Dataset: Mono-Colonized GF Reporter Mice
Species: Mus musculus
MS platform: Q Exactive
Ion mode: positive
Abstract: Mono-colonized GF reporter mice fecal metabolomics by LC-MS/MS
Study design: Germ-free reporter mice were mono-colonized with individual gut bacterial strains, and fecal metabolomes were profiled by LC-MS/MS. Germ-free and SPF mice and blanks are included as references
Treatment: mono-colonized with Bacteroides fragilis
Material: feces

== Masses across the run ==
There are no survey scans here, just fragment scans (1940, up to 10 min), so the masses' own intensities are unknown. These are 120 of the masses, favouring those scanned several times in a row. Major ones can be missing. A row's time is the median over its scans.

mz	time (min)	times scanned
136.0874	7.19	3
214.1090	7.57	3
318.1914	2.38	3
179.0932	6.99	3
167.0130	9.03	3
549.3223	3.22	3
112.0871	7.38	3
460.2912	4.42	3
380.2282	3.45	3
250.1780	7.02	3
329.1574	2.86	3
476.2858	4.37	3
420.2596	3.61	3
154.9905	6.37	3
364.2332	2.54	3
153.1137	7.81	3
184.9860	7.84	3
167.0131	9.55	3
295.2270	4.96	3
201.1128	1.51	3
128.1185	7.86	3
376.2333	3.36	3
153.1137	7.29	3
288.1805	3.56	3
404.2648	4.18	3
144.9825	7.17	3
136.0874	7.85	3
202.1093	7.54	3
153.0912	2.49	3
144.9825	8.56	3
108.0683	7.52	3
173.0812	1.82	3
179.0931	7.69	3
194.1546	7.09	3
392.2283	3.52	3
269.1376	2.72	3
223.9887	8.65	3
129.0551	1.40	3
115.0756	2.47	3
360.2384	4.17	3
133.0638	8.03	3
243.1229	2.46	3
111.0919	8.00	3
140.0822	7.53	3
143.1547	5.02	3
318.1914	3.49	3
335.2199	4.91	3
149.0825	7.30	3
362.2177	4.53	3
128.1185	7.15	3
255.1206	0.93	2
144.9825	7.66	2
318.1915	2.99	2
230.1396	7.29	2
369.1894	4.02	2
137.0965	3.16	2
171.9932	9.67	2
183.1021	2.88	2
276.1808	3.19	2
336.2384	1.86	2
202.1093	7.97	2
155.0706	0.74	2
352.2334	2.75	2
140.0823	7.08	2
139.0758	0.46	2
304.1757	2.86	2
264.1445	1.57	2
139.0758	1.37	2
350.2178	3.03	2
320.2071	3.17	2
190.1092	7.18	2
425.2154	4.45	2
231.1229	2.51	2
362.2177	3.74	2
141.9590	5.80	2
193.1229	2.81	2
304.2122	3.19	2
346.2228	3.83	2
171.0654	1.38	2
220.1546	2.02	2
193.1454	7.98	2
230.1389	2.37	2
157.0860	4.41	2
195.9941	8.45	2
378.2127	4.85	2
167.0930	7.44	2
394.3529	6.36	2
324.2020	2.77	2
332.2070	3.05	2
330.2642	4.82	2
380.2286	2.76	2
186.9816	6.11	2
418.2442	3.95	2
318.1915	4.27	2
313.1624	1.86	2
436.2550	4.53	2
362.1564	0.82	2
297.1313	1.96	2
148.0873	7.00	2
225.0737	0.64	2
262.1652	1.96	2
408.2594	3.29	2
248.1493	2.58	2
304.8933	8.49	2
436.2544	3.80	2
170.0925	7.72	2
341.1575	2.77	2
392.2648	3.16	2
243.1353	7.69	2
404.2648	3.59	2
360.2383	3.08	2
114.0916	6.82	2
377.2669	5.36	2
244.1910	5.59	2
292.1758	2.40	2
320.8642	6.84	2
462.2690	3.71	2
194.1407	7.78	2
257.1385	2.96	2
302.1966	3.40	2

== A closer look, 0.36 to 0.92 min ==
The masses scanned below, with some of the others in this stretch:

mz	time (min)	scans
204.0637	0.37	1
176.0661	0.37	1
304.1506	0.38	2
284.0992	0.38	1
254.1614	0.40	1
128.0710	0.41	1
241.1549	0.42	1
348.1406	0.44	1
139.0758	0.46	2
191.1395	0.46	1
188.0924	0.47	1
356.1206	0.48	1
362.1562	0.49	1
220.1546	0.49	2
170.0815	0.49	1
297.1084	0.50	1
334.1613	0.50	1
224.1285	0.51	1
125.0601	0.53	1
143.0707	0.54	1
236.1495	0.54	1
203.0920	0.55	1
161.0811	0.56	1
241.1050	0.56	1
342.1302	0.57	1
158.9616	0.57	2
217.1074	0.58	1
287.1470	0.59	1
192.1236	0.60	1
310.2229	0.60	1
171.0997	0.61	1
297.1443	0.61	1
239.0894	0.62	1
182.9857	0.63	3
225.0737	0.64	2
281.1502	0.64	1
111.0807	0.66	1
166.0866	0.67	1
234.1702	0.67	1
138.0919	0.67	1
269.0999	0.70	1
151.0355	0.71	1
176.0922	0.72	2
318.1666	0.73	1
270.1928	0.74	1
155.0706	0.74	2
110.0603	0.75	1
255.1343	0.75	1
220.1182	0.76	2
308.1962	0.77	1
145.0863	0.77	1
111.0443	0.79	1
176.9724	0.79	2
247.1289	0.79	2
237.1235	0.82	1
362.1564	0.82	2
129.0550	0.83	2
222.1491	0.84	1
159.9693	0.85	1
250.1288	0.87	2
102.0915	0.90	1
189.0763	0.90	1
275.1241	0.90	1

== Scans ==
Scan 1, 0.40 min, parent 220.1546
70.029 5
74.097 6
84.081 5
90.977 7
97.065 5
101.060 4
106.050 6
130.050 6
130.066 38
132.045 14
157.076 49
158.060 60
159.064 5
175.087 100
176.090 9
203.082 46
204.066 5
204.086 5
Composition C10H22NO4+; not identified further. A better scan would help confirm this. Some main peaks are unassigned, so the spectrum may be mixed.

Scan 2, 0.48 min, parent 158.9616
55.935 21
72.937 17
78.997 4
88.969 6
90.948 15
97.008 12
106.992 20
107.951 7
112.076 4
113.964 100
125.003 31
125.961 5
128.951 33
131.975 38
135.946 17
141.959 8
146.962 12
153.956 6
Reads as salt cluster ion. (p = 0.80)

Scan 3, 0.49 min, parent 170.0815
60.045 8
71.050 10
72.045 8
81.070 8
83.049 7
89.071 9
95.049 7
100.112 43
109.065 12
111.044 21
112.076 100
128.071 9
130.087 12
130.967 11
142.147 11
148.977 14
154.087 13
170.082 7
Composition C8H12NO3+; not identified further. (p = 0.99).
Fragment ions: 170.082 = C8H12NO3+ precursor | 128.071 = C6H10NO2+ (C2H2O lost) | 112.076 = C6H10NO+ (C2H2O2 lost) | 111.044 = C6H7O2+ (C2H5NO lost) | 109.065 = C7H9O+ (CH3NO2 lost) | 95.049 = C6H7O+ (C2H5NO2 lost) | 83.049 = C5H7O+ (C3H5NO2 lost) | 81.070 = C6H9+ (C2H3NO3 lost) | 72.045 = C3H6NO+ (C5H6O2 lost) | 71.050 = C4H7O+ (C4H5NO2 lost) | 60.045 = C2H6NO+ (C6H6O2 lost)

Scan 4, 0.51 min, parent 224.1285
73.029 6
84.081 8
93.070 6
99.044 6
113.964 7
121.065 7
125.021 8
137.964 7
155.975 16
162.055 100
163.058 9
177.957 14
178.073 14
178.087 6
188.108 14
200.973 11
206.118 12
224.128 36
Composition C12H18NO3+; not identified further. (p = 0.93).
Fragment ions: 224.128 = C12H18NO3+ precursor | 206.118 = C12H16NO2+ (H2O lost) | 188.108 = C12H14NO+ (2 H2O lost) | 178.087 = C10H12NO2+ (C2H6O lost) | 162.055 = C9H8NO2+ | 121.065 = C8H9O+ (C4H9NO2 lost) | 99.044 = C5H7O2+ (C7H11NO lost) | 93.070 = C7H9+ (C5H9NO3 lost) | 84.081 = C5H10N+ (C7H8O3 lost) | 73.029 = C3H5O2+ (C9H13NO lost)

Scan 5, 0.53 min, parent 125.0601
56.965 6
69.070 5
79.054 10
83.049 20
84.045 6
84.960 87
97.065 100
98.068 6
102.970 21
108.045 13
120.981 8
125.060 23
Composition C7H9O2+; not identified further. (p = 0.94).
Fragment ions: 125.060 = C7H9O2+ precursor | 97.065 = C6H9O+ (CO lost) | 83.049 = C5H7O+ (C2H2O lost) | 79.054 = C6H7+ (CH2O2 lost) | 69.070 = C5H9+ (C2O2 lost)

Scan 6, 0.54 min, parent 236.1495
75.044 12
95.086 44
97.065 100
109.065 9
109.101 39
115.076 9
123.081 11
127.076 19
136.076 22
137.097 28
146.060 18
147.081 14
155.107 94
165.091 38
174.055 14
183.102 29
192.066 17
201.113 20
Composition C10H22NO5+; not identified further. (p = 1.00).
Fragment ions: 201.113 = C10H17O4+ (H2O + NH3 lost) | 183.102 = C10H15O3+ (2 H2O + NH3 lost) | 165.091 = C10H13O2+ | 155.107 = C9H15O2+ | 147.081 = C10H11O+ | 137.097 = C9H13O+ | 127.076 = C7H11O2+ | 115.076 = C6H11O2+ (C4H11NO3 lost) | 109.101 = C8H13+ | 109.065 = C7H9O+ | 97.065 = C6H9O+ | 95.086 = C7H11+ | 75.044 = C3H7O2+ (C7H15NO3 lost)

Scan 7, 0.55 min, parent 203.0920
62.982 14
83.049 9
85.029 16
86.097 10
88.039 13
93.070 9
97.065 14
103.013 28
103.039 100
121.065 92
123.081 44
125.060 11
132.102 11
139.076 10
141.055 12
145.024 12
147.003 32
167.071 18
Losses from the precursor: 2 H2O to 167.071. Low-mass fragments fit 141.055 C7H9O3+, 125.060 C7H9O2+, 103.039 C4H7O3+, 97.065 C6H9O+, 93.070 C7H9+, 85.029 C4H5O2+, 83.049 C5H7O+. No confident formula. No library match.

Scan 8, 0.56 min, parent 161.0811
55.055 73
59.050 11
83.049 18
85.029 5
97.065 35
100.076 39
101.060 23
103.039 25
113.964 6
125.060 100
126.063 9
Likely formula C7H12O4 ([M+H]+, ion C7H13O4+). (p = 0.99).
Fragment ions: 125.060 = C7H9O2+ (2 H2O lost) | 103.039 = C4H7O3+ (C3H6O lost) | 101.060 = C5H9O2+ (C2H4O2 lost) | 97.065 = C6H9O+ (CH2O2 + H2O lost) | 85.029 = C4H5O2+ (C3H8O2 lost) | 83.049 = C5H7O+ (C2H6O3 lost) | 59.050 = C3H7O+ (C4H6O3 lost) | 55.055 = C4H7+ (C3H6O4 lost)

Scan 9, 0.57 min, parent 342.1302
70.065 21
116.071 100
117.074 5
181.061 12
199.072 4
Likely formula C14H19N3O7 ([M+H]+, ion C14H20N3O7+). (p = 0.91).
Ranked candidates: 0.21 O=C(O)CC(NC(=O)C1CCC(=O)N1)C(=O)N1CCCC1C(=O)O as [M+H]+ (in silico) | 0.03 Glu-Asp-Pro, NC(CCC(=O)O)C(=O)NC(CC(=O)O)C(=O)N1CCCC1C(=O)O as [M+H-H2O]+ | 0.76 something else
Fragment ions: 199.072 = C8H11N2O4+ (C6H9NO3 lost) | 181.061 = C8H9N2O3+ (C6H11NO4 lost) | 116.071 = C5H10NO2+ | 70.065 = C4H8N+

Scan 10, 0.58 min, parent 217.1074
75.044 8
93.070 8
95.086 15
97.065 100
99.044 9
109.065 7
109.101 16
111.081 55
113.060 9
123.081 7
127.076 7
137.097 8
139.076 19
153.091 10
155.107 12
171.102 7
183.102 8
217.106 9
Composition C10H17O5+; not identified further. (p = 1.00).
Fragment ions: 217.106 = C10H17O5+ precursor | 171.102 = C9H15O3+ (CH2O2 lost) | 155.107 = C9H15O2+ (CH2O3 lost) | 153.091 = C9H13O2+ (CH2O2 + H2O lost) | 139.076 = C8H11O2+ (C2H6O3 lost) | 137.097 = C9H13O+ (CH4O4 lost) | 127.076 = C7H11O2+ (C3H6O3 lost) | 113.060 = C6H9O2+ (C4H8O3 lost) | 111.081 = C7H11O+ (C3H6O4 lost) | 109.101 = C8H13+ (C2H4O5 lost) | 109.065 = C7H9O+ (C3H8O4 lost) | 99.044 = C5H7O2+ (C5H10O3 lost) | 97.065 = C6H9O+ (C4H8O4 lost) | 95.086 = C7H11+ (C3H6O5 lost) | 93.070 = C7H9+ (C3H8O5 lost) | 75.044 = C3H7O2+ (C7H10O3 lost)

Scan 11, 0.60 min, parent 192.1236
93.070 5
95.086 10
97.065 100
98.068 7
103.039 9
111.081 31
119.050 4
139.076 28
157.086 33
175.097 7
Likely formula C8H14O4 ([M+NH4]+, ion C8H18NO4+). (p = 0.96).
Fragment ions: 175.097 = C8H15O4+ (NH3 lost) | 157.086 = C8H13O3+ (H2O + NH3 lost) | 139.076 = C8H11O2+ (2 H2O + NH3 lost) | 111.081 = C7H11O+ | 103.039 = C4H7O3+ (C4H11NO lost) | 97.065 = C6H9O+ | 95.086 = C7H11+ | 93.070 = C7H9+

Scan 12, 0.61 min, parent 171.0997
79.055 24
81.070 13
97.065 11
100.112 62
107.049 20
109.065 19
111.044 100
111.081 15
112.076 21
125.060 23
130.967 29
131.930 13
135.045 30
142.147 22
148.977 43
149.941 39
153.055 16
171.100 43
Low-mass fragments fit 125.060 C7H9O2+, 112.076 C6H10NO+, 111.044 C6H7O2+, 97.065 C6H9O+. No confident formula. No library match.

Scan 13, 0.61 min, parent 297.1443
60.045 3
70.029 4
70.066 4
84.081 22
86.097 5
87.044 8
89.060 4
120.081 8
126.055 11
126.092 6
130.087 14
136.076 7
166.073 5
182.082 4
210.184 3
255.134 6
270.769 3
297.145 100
Likely formula C14H20N2O5 ([M+H]+, ion C14H21N2O5+). A better scan would help confirm this. (p = 0.78).
Ranked candidates: 0.11 CC(=O)NC(CCCC[n+]1cc(O)cc(CO)c1)C(=O)O as [M]+ | 0.04 CC(=O)NC(CCCC[n+]1ccc(CO)c(O)c1)C(=O)O as [M]+ | 0.04 CC(=O)NC(CCCCn1cc(O)c(=O)cc1C)C(=O)O as [M+H]+ (in silico) | 0.81 something else
Fragment ions: 297.145 = C14H21N2O5+ precursor | 255.134 = C12H19N2O4+ (C2H2O lost) | 182.082 = C9H12NO3+ (C5H9NO2 lost) | 136.076 = C8H10NO+ (C6H11NO4 lost) | 130.087 = C6H12NO2+ (C8H9NO3 lost) | 126.092 = C7H12NO+ (C7H9NO4 lost) | 126.055 = C6H8NO2+ (C8H13NO3 lost) | 120.081 = C8H10N+ (C6H11NO5 lost) | 89.060 = C4H9O2+ | 87.044 = C4H7O2+ | 86.097 = C5H12N+ | 84.081 = C5H10N+ | 70.066 = C4H8N+ | 70.029 = C3H4NO+ | 60.045 = C2H6NO+

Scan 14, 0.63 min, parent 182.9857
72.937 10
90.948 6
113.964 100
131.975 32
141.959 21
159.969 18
Reads as inorganic or metal-containing ion. (p = 0.80)

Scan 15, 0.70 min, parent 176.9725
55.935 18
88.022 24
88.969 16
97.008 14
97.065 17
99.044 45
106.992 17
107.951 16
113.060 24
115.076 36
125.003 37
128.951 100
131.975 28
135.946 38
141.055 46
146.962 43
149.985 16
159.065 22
Reads as inorganic or metal-containing ion. A better scan would help confirm this. (p = 0.78)

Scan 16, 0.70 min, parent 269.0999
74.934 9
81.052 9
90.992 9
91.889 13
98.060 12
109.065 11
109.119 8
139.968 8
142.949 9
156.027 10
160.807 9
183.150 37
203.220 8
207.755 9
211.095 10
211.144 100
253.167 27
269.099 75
Low-mass fragments fit 109.065 C7H9O+, 98.060 C5H8NO+. No confident formula. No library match.

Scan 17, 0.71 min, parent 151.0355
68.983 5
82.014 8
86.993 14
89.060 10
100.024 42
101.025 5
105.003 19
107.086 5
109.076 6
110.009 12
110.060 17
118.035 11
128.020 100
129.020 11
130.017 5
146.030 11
Probably not a sample metabolite as such: magnesium adduct ion, MgC5H7N2O2+. (p = 0.79)

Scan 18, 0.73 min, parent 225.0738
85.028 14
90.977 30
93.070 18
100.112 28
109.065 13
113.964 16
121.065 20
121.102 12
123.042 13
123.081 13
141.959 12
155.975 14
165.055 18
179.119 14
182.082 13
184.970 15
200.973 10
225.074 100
Composition C9H14NaO5+; not identified further. This ion alone may not settle the call.

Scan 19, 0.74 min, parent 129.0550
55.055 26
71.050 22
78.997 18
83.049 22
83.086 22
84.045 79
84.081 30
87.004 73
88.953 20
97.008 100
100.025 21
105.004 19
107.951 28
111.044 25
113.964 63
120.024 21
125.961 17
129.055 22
Losses from the precursor: H2O to 111.044, CH2O2 to 83.049, C2H2O3 to 55.055. Low-mass fragments fit 111.044 C6H7O2+, 84.045 C4H6NO+, 83.049 C5H7O+, 71.050 C4H7O+, 55.055 C4H7+. Often a marker: 84.045 (glutamate or glutamine fragment); isomers are possible. No confident formula. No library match.

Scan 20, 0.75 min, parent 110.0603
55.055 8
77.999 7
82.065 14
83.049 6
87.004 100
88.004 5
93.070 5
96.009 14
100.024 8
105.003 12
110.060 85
Best ion formula, uncertain: C6H8NO+. Possibly formed in the source. Some main peaks are unassigned, so the spectrum may be mixed.

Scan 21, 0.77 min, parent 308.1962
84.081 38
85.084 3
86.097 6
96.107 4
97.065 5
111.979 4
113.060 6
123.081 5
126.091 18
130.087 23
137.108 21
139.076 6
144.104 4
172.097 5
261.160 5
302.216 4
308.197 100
Composition C16H26N3O3+; not identified further. (p = 1.00). Likely class: Carboxylic acids and derivatives.
Ranked candidates for C16H25N3O3 [M+H]+: 0.09 CC(=O)NC(CCCCn1c(C)nc2c1CCCC2)C(=O)O (in silico) | 0.04 CC(=O)NC(CCCCn1ccnc1C1CCCC1)C(=O)O (in silico) | 0.87 something else
Fragment ions: 308.197 = C16H26N3O3+ precursor | 261.160 = C15H21N2O2+ (CH5NO lost) | 172.097 = C8H14NO3+ (C8H12N2 lost) | 139.076 = C8H11O2+ (C8H15N3O lost) | 137.108 = C8H13N2+ (C8H13NO3 lost) | 130.087 = C6H12NO2+ (C10H14N2O lost) | 126.091 = C7H12NO+ (C9H14N2O2 lost) | 113.060 = C6H9O2+ (C10H17N3O lost) | 97.065 = C6H9O+ | 86.097 = C5H12N+ | 84.081 = C5H10N+

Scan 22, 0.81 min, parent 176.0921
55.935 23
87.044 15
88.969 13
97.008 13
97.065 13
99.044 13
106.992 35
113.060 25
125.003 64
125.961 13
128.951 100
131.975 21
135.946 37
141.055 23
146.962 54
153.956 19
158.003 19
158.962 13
Likely formula C7H10O4 ([M+NH4]+, ion C7H14NO4+). Some main peaks are unassigned, so the spectrum may be mixed.

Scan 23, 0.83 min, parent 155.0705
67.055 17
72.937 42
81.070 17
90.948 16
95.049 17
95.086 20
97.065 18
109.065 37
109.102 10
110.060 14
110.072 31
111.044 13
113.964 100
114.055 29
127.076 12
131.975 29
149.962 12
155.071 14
Best ion formula, uncertain: C8H11O3+.

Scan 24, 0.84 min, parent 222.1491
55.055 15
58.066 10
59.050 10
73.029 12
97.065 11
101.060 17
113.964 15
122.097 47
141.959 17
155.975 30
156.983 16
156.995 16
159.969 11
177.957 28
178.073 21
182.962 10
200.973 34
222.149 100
Best ion formula, uncertain: C13H20NO2+.

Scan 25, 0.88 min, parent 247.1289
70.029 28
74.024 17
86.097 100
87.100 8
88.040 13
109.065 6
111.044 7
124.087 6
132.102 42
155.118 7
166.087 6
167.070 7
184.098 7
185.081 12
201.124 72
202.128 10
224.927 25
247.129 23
Likely formula C10H18N2O5 ([M+H]+, ion C10H19N2O5+). (p = 0.94).
Ranked candidates for C10H18N2O5 [M+H]+: 0.43 beta-Aspartylleucine, CC(C)CC(NC(=O)CC(N)C(=O)O)C(=O)O | 0.03 Asp-Ile, CCC(C)C(NC(=O)C(N)CC(=O)O)C(=O)O | 0.54 something else
Fragment ions: 247.129 = C10H19N2O5+ precursor | 201.124 = C9H17N2O3+ (CH2O2 lost) | 185.081 = C9H13O4+ (CH6N2O lost) | 184.098 = C9H14NO3+ (CH5NO2 lost) | 167.070 = C9H11O3+ | 166.087 = C9H12NO2+ | 155.118 = C8H15N2O+ (C2H4O4 lost) | 132.102 = C6H14NO2+ (C4H5NO3 lost) | 111.044 = C6H7O2+ (C4H12N2O3 lost) | 109.065 = C7H9O+ (C3H10N2O4 lost) | 88.040 = C3H6NO2+ (C7H13NO3 lost) | 86.097 = C5H12N+ (C5H7NO5 lost) | 74.024 = C2H4NO2+ (C8H15NO3 lost) | 70.029 = C3H4NO+ (C7H15NO4 lost)

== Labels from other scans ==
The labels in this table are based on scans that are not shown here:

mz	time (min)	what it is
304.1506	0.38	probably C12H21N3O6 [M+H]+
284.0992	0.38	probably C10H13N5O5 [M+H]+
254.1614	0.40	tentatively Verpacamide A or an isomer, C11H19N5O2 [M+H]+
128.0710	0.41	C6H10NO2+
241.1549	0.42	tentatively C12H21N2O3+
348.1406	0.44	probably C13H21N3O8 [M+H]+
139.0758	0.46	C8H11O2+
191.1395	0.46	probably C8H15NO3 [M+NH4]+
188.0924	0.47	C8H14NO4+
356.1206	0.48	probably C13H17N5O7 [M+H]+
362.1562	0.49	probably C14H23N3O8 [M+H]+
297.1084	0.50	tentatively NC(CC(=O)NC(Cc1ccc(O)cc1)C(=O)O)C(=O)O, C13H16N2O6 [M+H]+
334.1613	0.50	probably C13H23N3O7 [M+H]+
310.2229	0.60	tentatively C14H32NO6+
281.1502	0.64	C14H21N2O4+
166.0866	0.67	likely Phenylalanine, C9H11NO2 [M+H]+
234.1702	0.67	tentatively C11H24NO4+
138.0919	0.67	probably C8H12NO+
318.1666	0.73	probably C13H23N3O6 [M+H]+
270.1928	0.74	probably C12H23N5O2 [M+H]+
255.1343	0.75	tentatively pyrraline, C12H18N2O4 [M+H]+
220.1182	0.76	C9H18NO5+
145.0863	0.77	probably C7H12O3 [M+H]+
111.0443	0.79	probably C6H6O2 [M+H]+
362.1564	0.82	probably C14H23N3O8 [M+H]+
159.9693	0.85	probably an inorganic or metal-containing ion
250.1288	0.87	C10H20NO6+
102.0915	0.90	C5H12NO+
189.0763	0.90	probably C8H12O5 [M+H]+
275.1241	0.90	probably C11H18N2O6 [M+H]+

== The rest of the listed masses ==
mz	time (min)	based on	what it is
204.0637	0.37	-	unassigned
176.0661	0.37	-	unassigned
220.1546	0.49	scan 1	probably C10H22NO4+ (the spectrum may be mixed)
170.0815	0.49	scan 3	C8H12NO3+
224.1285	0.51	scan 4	C12H18NO3+
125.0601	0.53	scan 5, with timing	probably [M+H-2H2O]+ of the molecule that gives 161.0811 (C7H12O4)
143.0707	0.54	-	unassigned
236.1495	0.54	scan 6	C10H22NO5+
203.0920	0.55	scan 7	unassigned
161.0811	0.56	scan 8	probably C7H12O4 [M+H]+
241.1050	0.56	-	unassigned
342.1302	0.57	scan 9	probably C14H19N3O7 [M+H]+
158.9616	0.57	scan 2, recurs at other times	probably a salt cluster ion (perhaps background, or a peak's tail)
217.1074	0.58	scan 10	C10H17O5+
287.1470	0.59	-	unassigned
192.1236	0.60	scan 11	probably C8H14O4 [M+NH4]+
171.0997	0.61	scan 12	unassigned
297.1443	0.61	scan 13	probably C14H20N2O5 [M+H]+
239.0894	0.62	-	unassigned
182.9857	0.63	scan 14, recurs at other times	probably an inorganic or metal-containing ion (perhaps background, or a peak's tail)
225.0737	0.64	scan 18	probably C9H14NaO5+
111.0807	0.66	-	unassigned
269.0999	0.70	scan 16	unassigned
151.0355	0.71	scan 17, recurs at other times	probably a magnesium adduct ion (perhaps background, or a peak's tail)
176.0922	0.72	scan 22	probably C7H10O4 [M+NH4]+ (the spectrum may be mixed)
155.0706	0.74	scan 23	tentatively C8H11O3+
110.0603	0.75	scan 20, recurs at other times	tentatively C6H8NO+ (the spectrum may be mixed) (perhaps background, or a peak's tail)
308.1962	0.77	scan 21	C16H26N3O3+
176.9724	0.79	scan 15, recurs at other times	probably an inorganic or metal-containing ion (perhaps background, or a peak's tail)
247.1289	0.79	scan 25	probably C10H18N2O5 [M+H]+
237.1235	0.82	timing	probably [M+H-H2O]+ of the molecule that gives 255.1343 (tentatively pyrraline)
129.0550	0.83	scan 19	unassigned
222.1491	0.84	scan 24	tentatively C13H20NO2+

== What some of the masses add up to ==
- At 0.56 min, 2 masses probably come from one molecule, C7H12O4: 161.0811 [M+H]+ and 125.0601 [M+H-2H2O]+.
- At 0.75 min, 2 masses probably come from one molecule, tentatively pyrraline (C12H18N2O4): 255.1343 [M+H]+ and 237.1235 [M+H-H2O]+.